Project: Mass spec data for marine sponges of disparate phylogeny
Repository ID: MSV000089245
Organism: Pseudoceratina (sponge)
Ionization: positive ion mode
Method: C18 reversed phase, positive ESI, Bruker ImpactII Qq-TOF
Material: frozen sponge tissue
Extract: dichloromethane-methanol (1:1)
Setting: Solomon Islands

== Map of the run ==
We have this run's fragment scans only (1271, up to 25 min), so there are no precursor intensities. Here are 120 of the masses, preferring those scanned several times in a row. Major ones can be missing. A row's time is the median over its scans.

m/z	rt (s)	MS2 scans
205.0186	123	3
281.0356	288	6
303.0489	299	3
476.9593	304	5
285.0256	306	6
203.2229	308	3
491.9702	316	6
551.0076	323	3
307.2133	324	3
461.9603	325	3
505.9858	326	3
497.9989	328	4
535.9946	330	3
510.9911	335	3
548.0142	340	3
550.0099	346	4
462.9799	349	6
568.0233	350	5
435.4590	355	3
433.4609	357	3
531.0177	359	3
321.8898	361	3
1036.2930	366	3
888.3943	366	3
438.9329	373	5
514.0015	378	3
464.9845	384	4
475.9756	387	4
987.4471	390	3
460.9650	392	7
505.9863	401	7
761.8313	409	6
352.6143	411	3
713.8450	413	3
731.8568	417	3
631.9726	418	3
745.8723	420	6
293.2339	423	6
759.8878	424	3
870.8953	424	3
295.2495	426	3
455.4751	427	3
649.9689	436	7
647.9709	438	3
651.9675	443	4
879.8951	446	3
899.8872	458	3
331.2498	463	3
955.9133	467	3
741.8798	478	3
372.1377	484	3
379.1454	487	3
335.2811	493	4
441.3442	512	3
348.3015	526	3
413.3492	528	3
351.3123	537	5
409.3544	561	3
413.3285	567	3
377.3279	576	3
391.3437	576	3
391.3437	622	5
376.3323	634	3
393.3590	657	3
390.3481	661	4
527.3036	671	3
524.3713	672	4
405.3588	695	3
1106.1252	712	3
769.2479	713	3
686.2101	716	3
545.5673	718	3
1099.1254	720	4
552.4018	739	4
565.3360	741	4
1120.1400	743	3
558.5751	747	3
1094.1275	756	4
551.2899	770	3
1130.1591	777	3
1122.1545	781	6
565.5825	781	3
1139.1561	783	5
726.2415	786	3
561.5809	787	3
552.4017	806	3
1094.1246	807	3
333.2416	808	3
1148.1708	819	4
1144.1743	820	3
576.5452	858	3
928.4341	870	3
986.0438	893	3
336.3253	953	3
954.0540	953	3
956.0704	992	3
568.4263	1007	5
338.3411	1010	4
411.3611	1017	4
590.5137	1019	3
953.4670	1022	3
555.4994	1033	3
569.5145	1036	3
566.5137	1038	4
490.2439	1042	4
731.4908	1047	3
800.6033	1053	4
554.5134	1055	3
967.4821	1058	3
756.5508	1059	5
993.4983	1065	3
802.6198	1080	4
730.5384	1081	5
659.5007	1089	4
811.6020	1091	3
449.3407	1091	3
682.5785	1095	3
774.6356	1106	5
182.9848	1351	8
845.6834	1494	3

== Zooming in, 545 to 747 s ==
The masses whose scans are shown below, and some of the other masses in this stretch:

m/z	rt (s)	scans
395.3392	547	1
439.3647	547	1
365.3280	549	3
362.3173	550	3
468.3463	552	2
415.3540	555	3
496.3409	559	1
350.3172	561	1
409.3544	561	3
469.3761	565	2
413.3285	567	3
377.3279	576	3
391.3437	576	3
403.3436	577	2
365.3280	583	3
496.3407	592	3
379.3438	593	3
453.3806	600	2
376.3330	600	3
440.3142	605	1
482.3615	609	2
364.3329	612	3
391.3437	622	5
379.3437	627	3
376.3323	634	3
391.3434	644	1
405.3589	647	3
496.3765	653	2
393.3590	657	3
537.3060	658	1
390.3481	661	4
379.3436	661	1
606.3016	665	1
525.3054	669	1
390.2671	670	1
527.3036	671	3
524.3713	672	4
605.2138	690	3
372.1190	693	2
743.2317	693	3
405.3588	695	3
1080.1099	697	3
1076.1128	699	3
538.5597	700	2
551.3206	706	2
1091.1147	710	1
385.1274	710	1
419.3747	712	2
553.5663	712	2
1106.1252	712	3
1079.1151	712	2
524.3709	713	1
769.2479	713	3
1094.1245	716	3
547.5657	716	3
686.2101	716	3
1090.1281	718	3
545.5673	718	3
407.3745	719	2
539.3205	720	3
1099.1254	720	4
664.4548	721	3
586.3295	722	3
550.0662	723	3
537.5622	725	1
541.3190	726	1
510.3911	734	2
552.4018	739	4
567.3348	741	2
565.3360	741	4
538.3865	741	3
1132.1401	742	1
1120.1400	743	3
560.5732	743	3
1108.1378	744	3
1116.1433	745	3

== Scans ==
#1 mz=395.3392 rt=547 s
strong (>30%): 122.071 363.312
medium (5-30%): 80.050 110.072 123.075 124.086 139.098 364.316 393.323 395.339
Best ion formula, uncertain: C22H43N4O2+. Another ion of the same compound would help confirm this. (p = 0.86).
Assigned peaks:
- 80.050: C5H6N+
- 110.072: C5H8N3+
- 122.071: C6H8N3+
- 124.086: C6H10N3+
- 139.098: C6H11N4+
- 363.312: C21H39N4O+ loss of CH4O
- 395.339: C22H43N4O2+ precursor

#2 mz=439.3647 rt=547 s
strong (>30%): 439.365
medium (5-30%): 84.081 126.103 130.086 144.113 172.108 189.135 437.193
Likely formula C24H46N4O3 ([M+H]+, ion C24H47N4O3+). (p = 0.85).
Assigned peaks:
- 84.081: C5H10N+
- 126.103: C6H12N3+
- 130.086: C6H12NO2+
- 144.113: C6H14N3O+
- 172.108: C7H14N3O2+
- 439.365: C24H47N4O3+ precursor

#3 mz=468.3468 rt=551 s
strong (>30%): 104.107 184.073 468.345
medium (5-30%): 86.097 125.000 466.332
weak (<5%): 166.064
Tentatively the lipid LPC O-15:0 (C23H50NO6P, [M+H]+). A better scan would help confirm this. (p = 0.57).
Assigned peaks:
- 86.097: C5H12N+
- 104.107: C5H14NO+
- 125.000: C2H6O4P+
- 468.345: C23H51NO6P+ precursor

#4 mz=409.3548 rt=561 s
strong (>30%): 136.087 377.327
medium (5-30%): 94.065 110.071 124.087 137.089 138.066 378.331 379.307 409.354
Best ion formula, uncertain: C23H45N4O2+. (p = 0.53).
Assigned peaks:
- 94.065: C6H8N+
- 110.071: C5H8N3+
- 124.087: C6H10N3+
- 136.087: C7H10N3+
- 138.066: C6H8N3O+
- 377.327: C22H41N4O+ loss of CH4O
- 379.307: C21H39N4O2+ loss of C2H6
- 409.354: C23H45N4O2+ precursor

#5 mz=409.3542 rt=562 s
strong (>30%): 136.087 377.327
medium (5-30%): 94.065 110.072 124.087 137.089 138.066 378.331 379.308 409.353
Best ion formula, uncertain: C23H45N4O2+. (p = 0.53).
Assigned peaks:
- 94.065: C6H8N+
- 110.072: C5H8N3+
- 124.087: C6H10N3+
- 136.087: C7H10N3+
- 138.066: C6H8N3O+
- 377.327: C22H41N4O+ loss of CH4O
- 379.308: C21H39N4O2+ loss of C2H6
- 409.353: C23H45N4O2+ precursor

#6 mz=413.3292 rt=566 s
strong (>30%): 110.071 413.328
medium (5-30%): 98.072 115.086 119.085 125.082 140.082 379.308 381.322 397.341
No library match. No confident formula. Fragments with one fitting formula: 115.086 C5H11N2O+.

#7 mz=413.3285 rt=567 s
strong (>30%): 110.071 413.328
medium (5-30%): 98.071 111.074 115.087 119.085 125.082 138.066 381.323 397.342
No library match. No confident formula. Fragments with one fitting formula: 119.085 C9H11+, 115.087 C5H11N2O+.

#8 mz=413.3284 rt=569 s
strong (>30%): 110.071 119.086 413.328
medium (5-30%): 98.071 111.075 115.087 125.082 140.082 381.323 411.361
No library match. Tentative formulas, best first: C25H41N4O+, score 0.12. Fragments with one fitting formula: 119.086 C9H11+, 115.087 C5H11N2O+.

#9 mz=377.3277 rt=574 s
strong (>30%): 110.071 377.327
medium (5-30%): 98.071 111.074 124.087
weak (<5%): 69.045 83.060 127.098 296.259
Best ion formula, uncertain: C22H41N4O+. Another ion of the same compound would help confirm this. (p = 0.76).
Assigned peaks:
- 98.071: C4H8N3+
- 110.071: C5H8N3+
- 124.087: C6H10N3+
- 377.327: C22H41N4O+ precursor

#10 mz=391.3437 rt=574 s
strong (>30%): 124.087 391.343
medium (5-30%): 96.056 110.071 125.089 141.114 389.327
Best ion formula, uncertain: C23H43N4O+. (p = 0.65).
Assigned peaks:
- 96.056: C4H6N3+
- 110.071: C5H8N3+
- 124.087: C6H10N3+
- 141.114: C6H13N4+
- 391.343: C23H43N4O+ precursor
Candidates for C23H42N4O [M+H]+, with the chance of each:
- CCCCCCC=CCCCCCCCCC(=O)NCCCc1cnc(N)[nH]1 (in silico) 14%
- other 86%

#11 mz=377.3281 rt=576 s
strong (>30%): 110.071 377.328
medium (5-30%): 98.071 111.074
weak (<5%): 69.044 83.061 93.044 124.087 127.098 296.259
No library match. Tentative formulas, best first: C22H41N4O+, score 0.49.

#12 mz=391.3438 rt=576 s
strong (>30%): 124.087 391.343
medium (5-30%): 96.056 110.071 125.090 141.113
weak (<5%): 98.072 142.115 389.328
Best ion formula, uncertain: C23H43N4O+. (p = 0.65).
Assigned peaks:
- 96.056: C4H6N3+
- 110.071: C5H8N3+
- 124.087: C6H10N3+
- 141.113: C6H13N4+
- 391.343: C23H43N4O+ precursor
Candidates for C23H42N4O [M+H]+, with the chance of each:
- CCCCCCC=CCCCCCCCCC(=O)NCCCc1cnc(N)[nH]1 (in silico) 14%
- other 86%

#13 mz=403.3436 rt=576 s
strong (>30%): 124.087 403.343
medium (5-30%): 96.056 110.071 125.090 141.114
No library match. Tentative formulas, best first: C24H43N4O+, score 0.52; C23H47O5+, score 0.20. If right, neutral C24H42N4O, [M+H]+. Assuming C24H43N4O+: assigned product ions: 141.114 C6H13N4+, 124.087 C6H10N3+, 110.071 C5H8N3+, 96.056 C4H6N3+.

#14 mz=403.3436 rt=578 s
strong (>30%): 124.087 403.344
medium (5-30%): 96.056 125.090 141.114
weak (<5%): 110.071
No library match. Tentative formulas, best first: C24H43N4O+, score 0.50; C23H47O5+, score 0.20. If right, neutral C24H42N4O, [M+H]+. Assuming C24H43N4O+: assigned product ions: 141.114 C6H13N4+, 124.087 C6H10N3+, 110.071 C5H8N3+, 96.056 C4H6N3+.

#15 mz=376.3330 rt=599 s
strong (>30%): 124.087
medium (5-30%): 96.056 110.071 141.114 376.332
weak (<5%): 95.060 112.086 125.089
Tentatively the lipid FA 18:1 amide of histamine (C23H41N3O, [M+H]+). (p = 0.63).
Assigned peaks:
- 96.056: C4H6N3+
- 110.071: C5H8N3+
- 124.087: C6H10N3+
- 376.332: C23H42N3O+ precursor

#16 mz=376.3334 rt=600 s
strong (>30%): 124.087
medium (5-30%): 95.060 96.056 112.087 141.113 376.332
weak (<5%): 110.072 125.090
Tentatively the lipid FA 18:1 amide of histamine (C23H41N3O, [M+H]+). (p = 0.64).
Assigned peaks:
- 95.060: C5H7N2+
- 96.056: C4H6N3+
- 112.087: C5H10N3+
- 124.087: C6H10N3+
- 376.332: C23H42N3O+ precursor

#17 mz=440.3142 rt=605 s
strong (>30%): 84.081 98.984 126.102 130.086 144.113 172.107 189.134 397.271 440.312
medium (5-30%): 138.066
Best ion formula, uncertain: C28H42NO3+. A better scan would help confirm this. (p = 0.73).
Assigned peaks:
- 84.081: C5H10N+
- 130.086: C6H12NO2+
- 397.271: C26H37O3+ loss of C2H5N
- 440.312: C28H42NO3+ precursor

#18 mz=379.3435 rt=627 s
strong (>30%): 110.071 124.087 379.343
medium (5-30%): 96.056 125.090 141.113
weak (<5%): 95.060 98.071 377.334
Likely formula C22H42N4O ([M+H]+, ion C22H43N4O+). (p = 0.97).
Assigned peaks:
- 96.056: C4H6N3+
- 110.071: C5H8N3+
- 124.087: C6H10N3+
- 141.113: C6H13N4+
- 379.343: C22H43N4O+ precursor
Candidates for C22H42N4O [M+H]+, with the chance of each:
- CCCCCCCCCCCCCCCC(=O)NCCCc1cnc(N)[nH]1 (in silico) 20%
- other 80%

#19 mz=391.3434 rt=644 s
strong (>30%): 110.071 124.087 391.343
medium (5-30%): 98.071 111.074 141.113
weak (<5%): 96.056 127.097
Likely formula C23H42N4O ([M+H]+, ion C23H43N4O+). (p = 0.91).
Assigned peaks:
- 96.056: C4H6N3+
- 98.071: C4H8N3+
- 110.071: C5H8N3+
- 124.087: C6H10N3+
- 141.113: C6H13N4+
- 391.343: C23H43N4O+ precursor
Candidates for C23H42N4O [M+H]+, with the chance of each:
- CCCCCCCCC=CCCCCCCCC(=O)NCCc1cnc(N)[nH]1 (in silico) 18%
- other 82%

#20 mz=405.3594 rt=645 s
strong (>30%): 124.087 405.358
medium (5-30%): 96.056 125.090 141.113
Likely formula C24H44N4O ([M+H]+, ion C24H45N4O+). (p = 0.98).
Assigned peaks:
- 96.056: C4H6N3+
- 124.087: C6H10N3+
- 141.113: C6H13N4+
- 405.358: C24H45N4O+ precursor
Candidates for C24H44N4O [M+H]+, with the chance of each:
- CCCCCCCCC=CCCCCCCCC(=O)NCCCc1cnc(N)[nH]1 (in silico) 20%
- other 80%

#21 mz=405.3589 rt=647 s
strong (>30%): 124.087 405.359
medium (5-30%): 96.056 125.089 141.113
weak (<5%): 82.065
Likely formula C24H44N4O ([M+H]+, ion C24H45N4O+). (p = 0.98).
Assigned peaks:
- 96.056: C4H6N3+
- 124.087: C6H10N3+
- 141.113: C6H13N4+
- 405.359: C24H45N4O+ precursor
Candidates for C24H44N4O [M+H]+, with the chance of each:
- CCCCCCCCC=CCCCCCCCC(=O)NCCCc1cnc(N)[nH]1 (in silico) 20%
- other 80%

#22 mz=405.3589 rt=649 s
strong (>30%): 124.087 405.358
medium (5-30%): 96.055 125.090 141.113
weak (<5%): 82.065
Likely formula C24H44N4O ([M+H]+, ion C24H45N4O+). (p = 0.98).
Assigned peaks:
- 96.055: C4H6N3+
- 124.087: C6H10N3+
- 141.113: C6H13N4+
- 405.358: C24H45N4O+ precursor
Candidates for C24H44N4O [M+H]+, with the chance of each:
- CCCCCCCCC=CCCCCCCCC(=O)NCCCc1cnc(N)[nH]1 (in silico) 20%
- other 80%

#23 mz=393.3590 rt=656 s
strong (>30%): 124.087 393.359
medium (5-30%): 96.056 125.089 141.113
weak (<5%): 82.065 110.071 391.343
Likely formula C23H44N4O ([M+H]+, ion C23H45N4O+). (p = 0.98).
Assigned peaks:
- 96.056: C4H6N3+
- 110.071: C5H8N3+
- 124.087: C6H10N3+
- 141.113: C6H13N4+
- 393.359: C23H45N4O+ precursor
Candidates for C23H44N4O [M+H]+, with the chance of each:
- CCCCCCCCCCCCCCCCC(=O)NCCCc1cnc(N)[nH]1 (in silico) 22%
- other 78%

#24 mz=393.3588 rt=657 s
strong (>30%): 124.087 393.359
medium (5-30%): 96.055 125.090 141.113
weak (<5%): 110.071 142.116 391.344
Likely formula C23H44N4O ([M+H]+, ion C23H45N4O+). (p = 0.98).
Assigned peaks:
- 96.055: C4H6N3+
- 124.087: C6H10N3+
- 141.113: C6H13N4+
- 393.359: C23H45N4O+ precursor
Candidates for C23H44N4O [M+H]+, with the chance of each:
- CCCCCCCCCCCCCCCCC(=O)NCCCc1cnc(N)[nH]1 (in silico) 22%
- other 78%

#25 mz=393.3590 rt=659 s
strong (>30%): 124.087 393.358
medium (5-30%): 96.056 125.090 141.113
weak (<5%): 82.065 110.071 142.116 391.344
Likely formula C23H44N4O ([M+H]+, ion C23H45N4O+). (p = 0.98).
Assigned peaks:
- 96.056: C4H6N3+
- 124.087: C6H10N3+
- 141.113: C6H13N4+
- 393.358: C23H45N4O+ precursor
Candidates for C23H44N4O [M+H]+, with the chance of each:
- CCCCCCCCCCCCCCCCC(=O)NCCCc1cnc(N)[nH]1 (in silico) 22%
- other 78%

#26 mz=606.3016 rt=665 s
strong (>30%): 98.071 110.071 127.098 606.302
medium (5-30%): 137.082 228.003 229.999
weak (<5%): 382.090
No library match. Tentative formulas, best first: C28H49NO11P+, score 0.12.

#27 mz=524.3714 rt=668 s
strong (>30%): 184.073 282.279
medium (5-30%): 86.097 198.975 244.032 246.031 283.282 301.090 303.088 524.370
Level 3: LPC 18:0 | C26H54NO7P | [M+H]+.
Assigned peaks:
- 86.097: C5H12N+
- 184.073: C5H15NO4P+
- 282.279: C18H36NO+
- 524.370: C26H55NO7P+ precursor

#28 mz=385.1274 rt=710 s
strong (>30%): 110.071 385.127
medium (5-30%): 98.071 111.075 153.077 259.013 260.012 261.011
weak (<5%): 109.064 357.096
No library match. No confident formula.

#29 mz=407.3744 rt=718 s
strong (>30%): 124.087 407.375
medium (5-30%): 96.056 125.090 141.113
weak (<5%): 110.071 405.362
Likely formula C24H46N4O ([M+H]+, ion C24H47N4O+). (p = 0.97).
Assigned peaks:
- 96.056: C4H6N3+
- 110.071: C5H8N3+
- 124.087: C6H10N3+
- 141.113: C6H13N4+
- 407.375: C24H47N4O+ precursor
Candidates for C24H46N4O [M+H]+, with the chance of each:
- CCCCCCCCCCCCCCCCCC(=O)NCCCc1cnc(N)[nH]1 (in silico) 19%
- other 81%

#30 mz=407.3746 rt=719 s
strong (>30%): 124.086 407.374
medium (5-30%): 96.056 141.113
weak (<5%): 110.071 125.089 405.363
Likely formula C24H46N4O ([M+H]+, ion C24H47N4O+). (p = 0.97).
Assigned peaks:
- 96.056: C4H6N3+
- 124.086: C6H10N3+
- 141.113: C6H13N4+
- 407.374: C24H47N4O+ precursor
Candidates for C24H46N4O [M+H]+, with the chance of each:
- CCCCCCCCCCCCCCCCCC(=O)NCCCc1cnc(N)[nH]1 (in silico) 19%
- other 81%

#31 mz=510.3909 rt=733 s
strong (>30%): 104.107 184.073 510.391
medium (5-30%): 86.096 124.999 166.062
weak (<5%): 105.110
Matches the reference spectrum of LPC O-18:0: C26H56NO6P, ion [M+H]+. The spectrum gives chain length, not branching or attachment site.
Assigned peaks:
- 86.096: C5H12N+
- 104.107: C5H14NO+
- 124.999: C2H6O4P+
- 166.062: C5H13NO3P+
- 184.073: C5H15NO4P+
- 510.391: C26H57NO6P+ precursor

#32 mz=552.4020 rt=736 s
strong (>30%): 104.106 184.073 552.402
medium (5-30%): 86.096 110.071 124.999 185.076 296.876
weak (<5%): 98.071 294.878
LPC 20:0, C28H58NO7P, [M+H]+; lysophosphatidylcholine by its class-specific fragments.
Assigned peaks:
- 86.096: C5H12N+
- 104.106: C5H14NO+
- 124.999: C2H6O4P+
- 184.073: C5H15NO4P+
- 552.402: C28H59NO7P+ precursor

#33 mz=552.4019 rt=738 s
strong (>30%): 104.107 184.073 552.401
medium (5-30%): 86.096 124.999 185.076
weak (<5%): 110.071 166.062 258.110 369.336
Level 3: LPC 20:0 | C28H58NO7P | [M+H]+.
Assigned peaks:
- 86.096: C5H12N+
- 104.107: C5H14NO+
- 124.999: C2H6O4P+
- 184.073: C5H15NO4P+
- 552.401: C28H59NO7P+ precursor

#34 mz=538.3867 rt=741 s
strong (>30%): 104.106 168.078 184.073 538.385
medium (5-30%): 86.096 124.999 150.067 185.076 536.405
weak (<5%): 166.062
Lipid: LPC 19:0 (C27H56NO7P, [M+H]+).
Assigned peaks:
- 86.096: C5H12N+
- 104.106: C5H14NO+
- 124.999: C2H6O4P+
- 168.078: C5H15NO3P+
- 184.073: C5H15NO4P+
- 538.385: C27H57NO7P+ precursor

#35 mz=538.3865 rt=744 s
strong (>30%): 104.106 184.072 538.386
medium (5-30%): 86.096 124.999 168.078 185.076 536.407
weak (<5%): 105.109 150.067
LPC 19:0, C27H56NO7P, [M+H]+; lysophosphatidylcholine by its class-specific fragments.
Assigned peaks:
- 86.096: C5H12N+
- 104.106: C5H14NO+
- 124.999: C2H6O4P+
- 168.078: C5H15NO3P+
- 184.072: C5H15NO4P+
- 538.386: C27H57NO7P+ precursor

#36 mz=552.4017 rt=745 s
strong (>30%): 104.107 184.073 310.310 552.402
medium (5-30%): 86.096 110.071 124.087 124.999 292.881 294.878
Fragments are those of a lysophosphatidylcholine. Mass fits LPC 20:0, C28H58NO7P, as [M+H]+.
Assigned peaks:
- 86.096: C5H12N+
- 104.107: C5H14NO+
- 124.999: C2H6O4P+
- 184.073: C5H15NO4P+
- 310.310: C20H40NO+
- 552.402: C28H59NO7P+ precursor

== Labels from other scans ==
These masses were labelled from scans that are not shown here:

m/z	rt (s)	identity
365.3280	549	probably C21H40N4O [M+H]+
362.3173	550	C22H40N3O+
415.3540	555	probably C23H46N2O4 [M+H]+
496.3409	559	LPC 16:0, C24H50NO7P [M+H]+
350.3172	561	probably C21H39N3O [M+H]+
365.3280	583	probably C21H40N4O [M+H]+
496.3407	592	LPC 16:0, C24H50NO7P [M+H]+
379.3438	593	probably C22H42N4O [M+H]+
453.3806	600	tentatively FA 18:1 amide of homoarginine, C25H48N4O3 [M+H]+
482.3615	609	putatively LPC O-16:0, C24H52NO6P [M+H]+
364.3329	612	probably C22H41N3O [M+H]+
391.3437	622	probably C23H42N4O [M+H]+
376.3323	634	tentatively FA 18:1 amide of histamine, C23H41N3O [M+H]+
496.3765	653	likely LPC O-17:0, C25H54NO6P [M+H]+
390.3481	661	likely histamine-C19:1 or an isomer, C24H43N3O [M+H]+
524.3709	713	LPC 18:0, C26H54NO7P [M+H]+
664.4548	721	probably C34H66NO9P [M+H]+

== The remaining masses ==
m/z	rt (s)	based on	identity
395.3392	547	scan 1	tentatively C22H43N4O2+
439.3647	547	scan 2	probably C24H46N4O3 [M+H]+
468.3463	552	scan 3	tentatively LPC O-15:0, C23H50NO6P [M+H]+
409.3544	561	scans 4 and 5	tentatively C23H45N4O2+
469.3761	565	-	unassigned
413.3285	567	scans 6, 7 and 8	unassigned
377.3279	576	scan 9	tentatively C22H41N4O+
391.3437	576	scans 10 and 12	tentatively C23H43N4O+
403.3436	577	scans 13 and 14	unassigned
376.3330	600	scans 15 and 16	tentatively FA 18:1 amide of histamine, C23H41N3O [M+H]+
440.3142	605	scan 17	tentatively C28H42NO3+
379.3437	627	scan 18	probably C22H42N4O [M+H]+
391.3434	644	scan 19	probably C23H42N4O [M+H]+
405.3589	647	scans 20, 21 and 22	probably C24H44N4O [M+H]+
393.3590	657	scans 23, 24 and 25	probably C23H44N4O [M+H]+
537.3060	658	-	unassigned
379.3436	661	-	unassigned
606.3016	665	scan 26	unassigned
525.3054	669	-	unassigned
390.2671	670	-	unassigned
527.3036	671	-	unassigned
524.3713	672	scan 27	LPC 18:0, C26H54NO7P [M+H]+
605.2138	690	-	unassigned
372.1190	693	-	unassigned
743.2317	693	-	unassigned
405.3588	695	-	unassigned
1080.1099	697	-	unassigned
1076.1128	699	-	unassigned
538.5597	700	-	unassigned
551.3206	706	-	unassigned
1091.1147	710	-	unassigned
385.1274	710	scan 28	unassigned
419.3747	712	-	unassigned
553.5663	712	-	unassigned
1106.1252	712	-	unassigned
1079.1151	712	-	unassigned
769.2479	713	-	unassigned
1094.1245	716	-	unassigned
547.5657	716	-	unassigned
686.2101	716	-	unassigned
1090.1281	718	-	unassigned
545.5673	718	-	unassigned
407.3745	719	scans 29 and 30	probably C24H46N4O [M+H]+
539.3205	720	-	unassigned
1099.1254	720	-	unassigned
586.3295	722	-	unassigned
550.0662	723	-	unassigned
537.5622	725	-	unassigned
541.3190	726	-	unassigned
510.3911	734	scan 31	putatively LPC O-18:0, C26H56NO6P [M+H]+
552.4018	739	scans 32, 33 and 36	LPC 20:0, C28H58NO7P [M+H]+
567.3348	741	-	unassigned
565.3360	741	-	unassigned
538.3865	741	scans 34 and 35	LPC 19:0, C27H56NO7P [M+H]+
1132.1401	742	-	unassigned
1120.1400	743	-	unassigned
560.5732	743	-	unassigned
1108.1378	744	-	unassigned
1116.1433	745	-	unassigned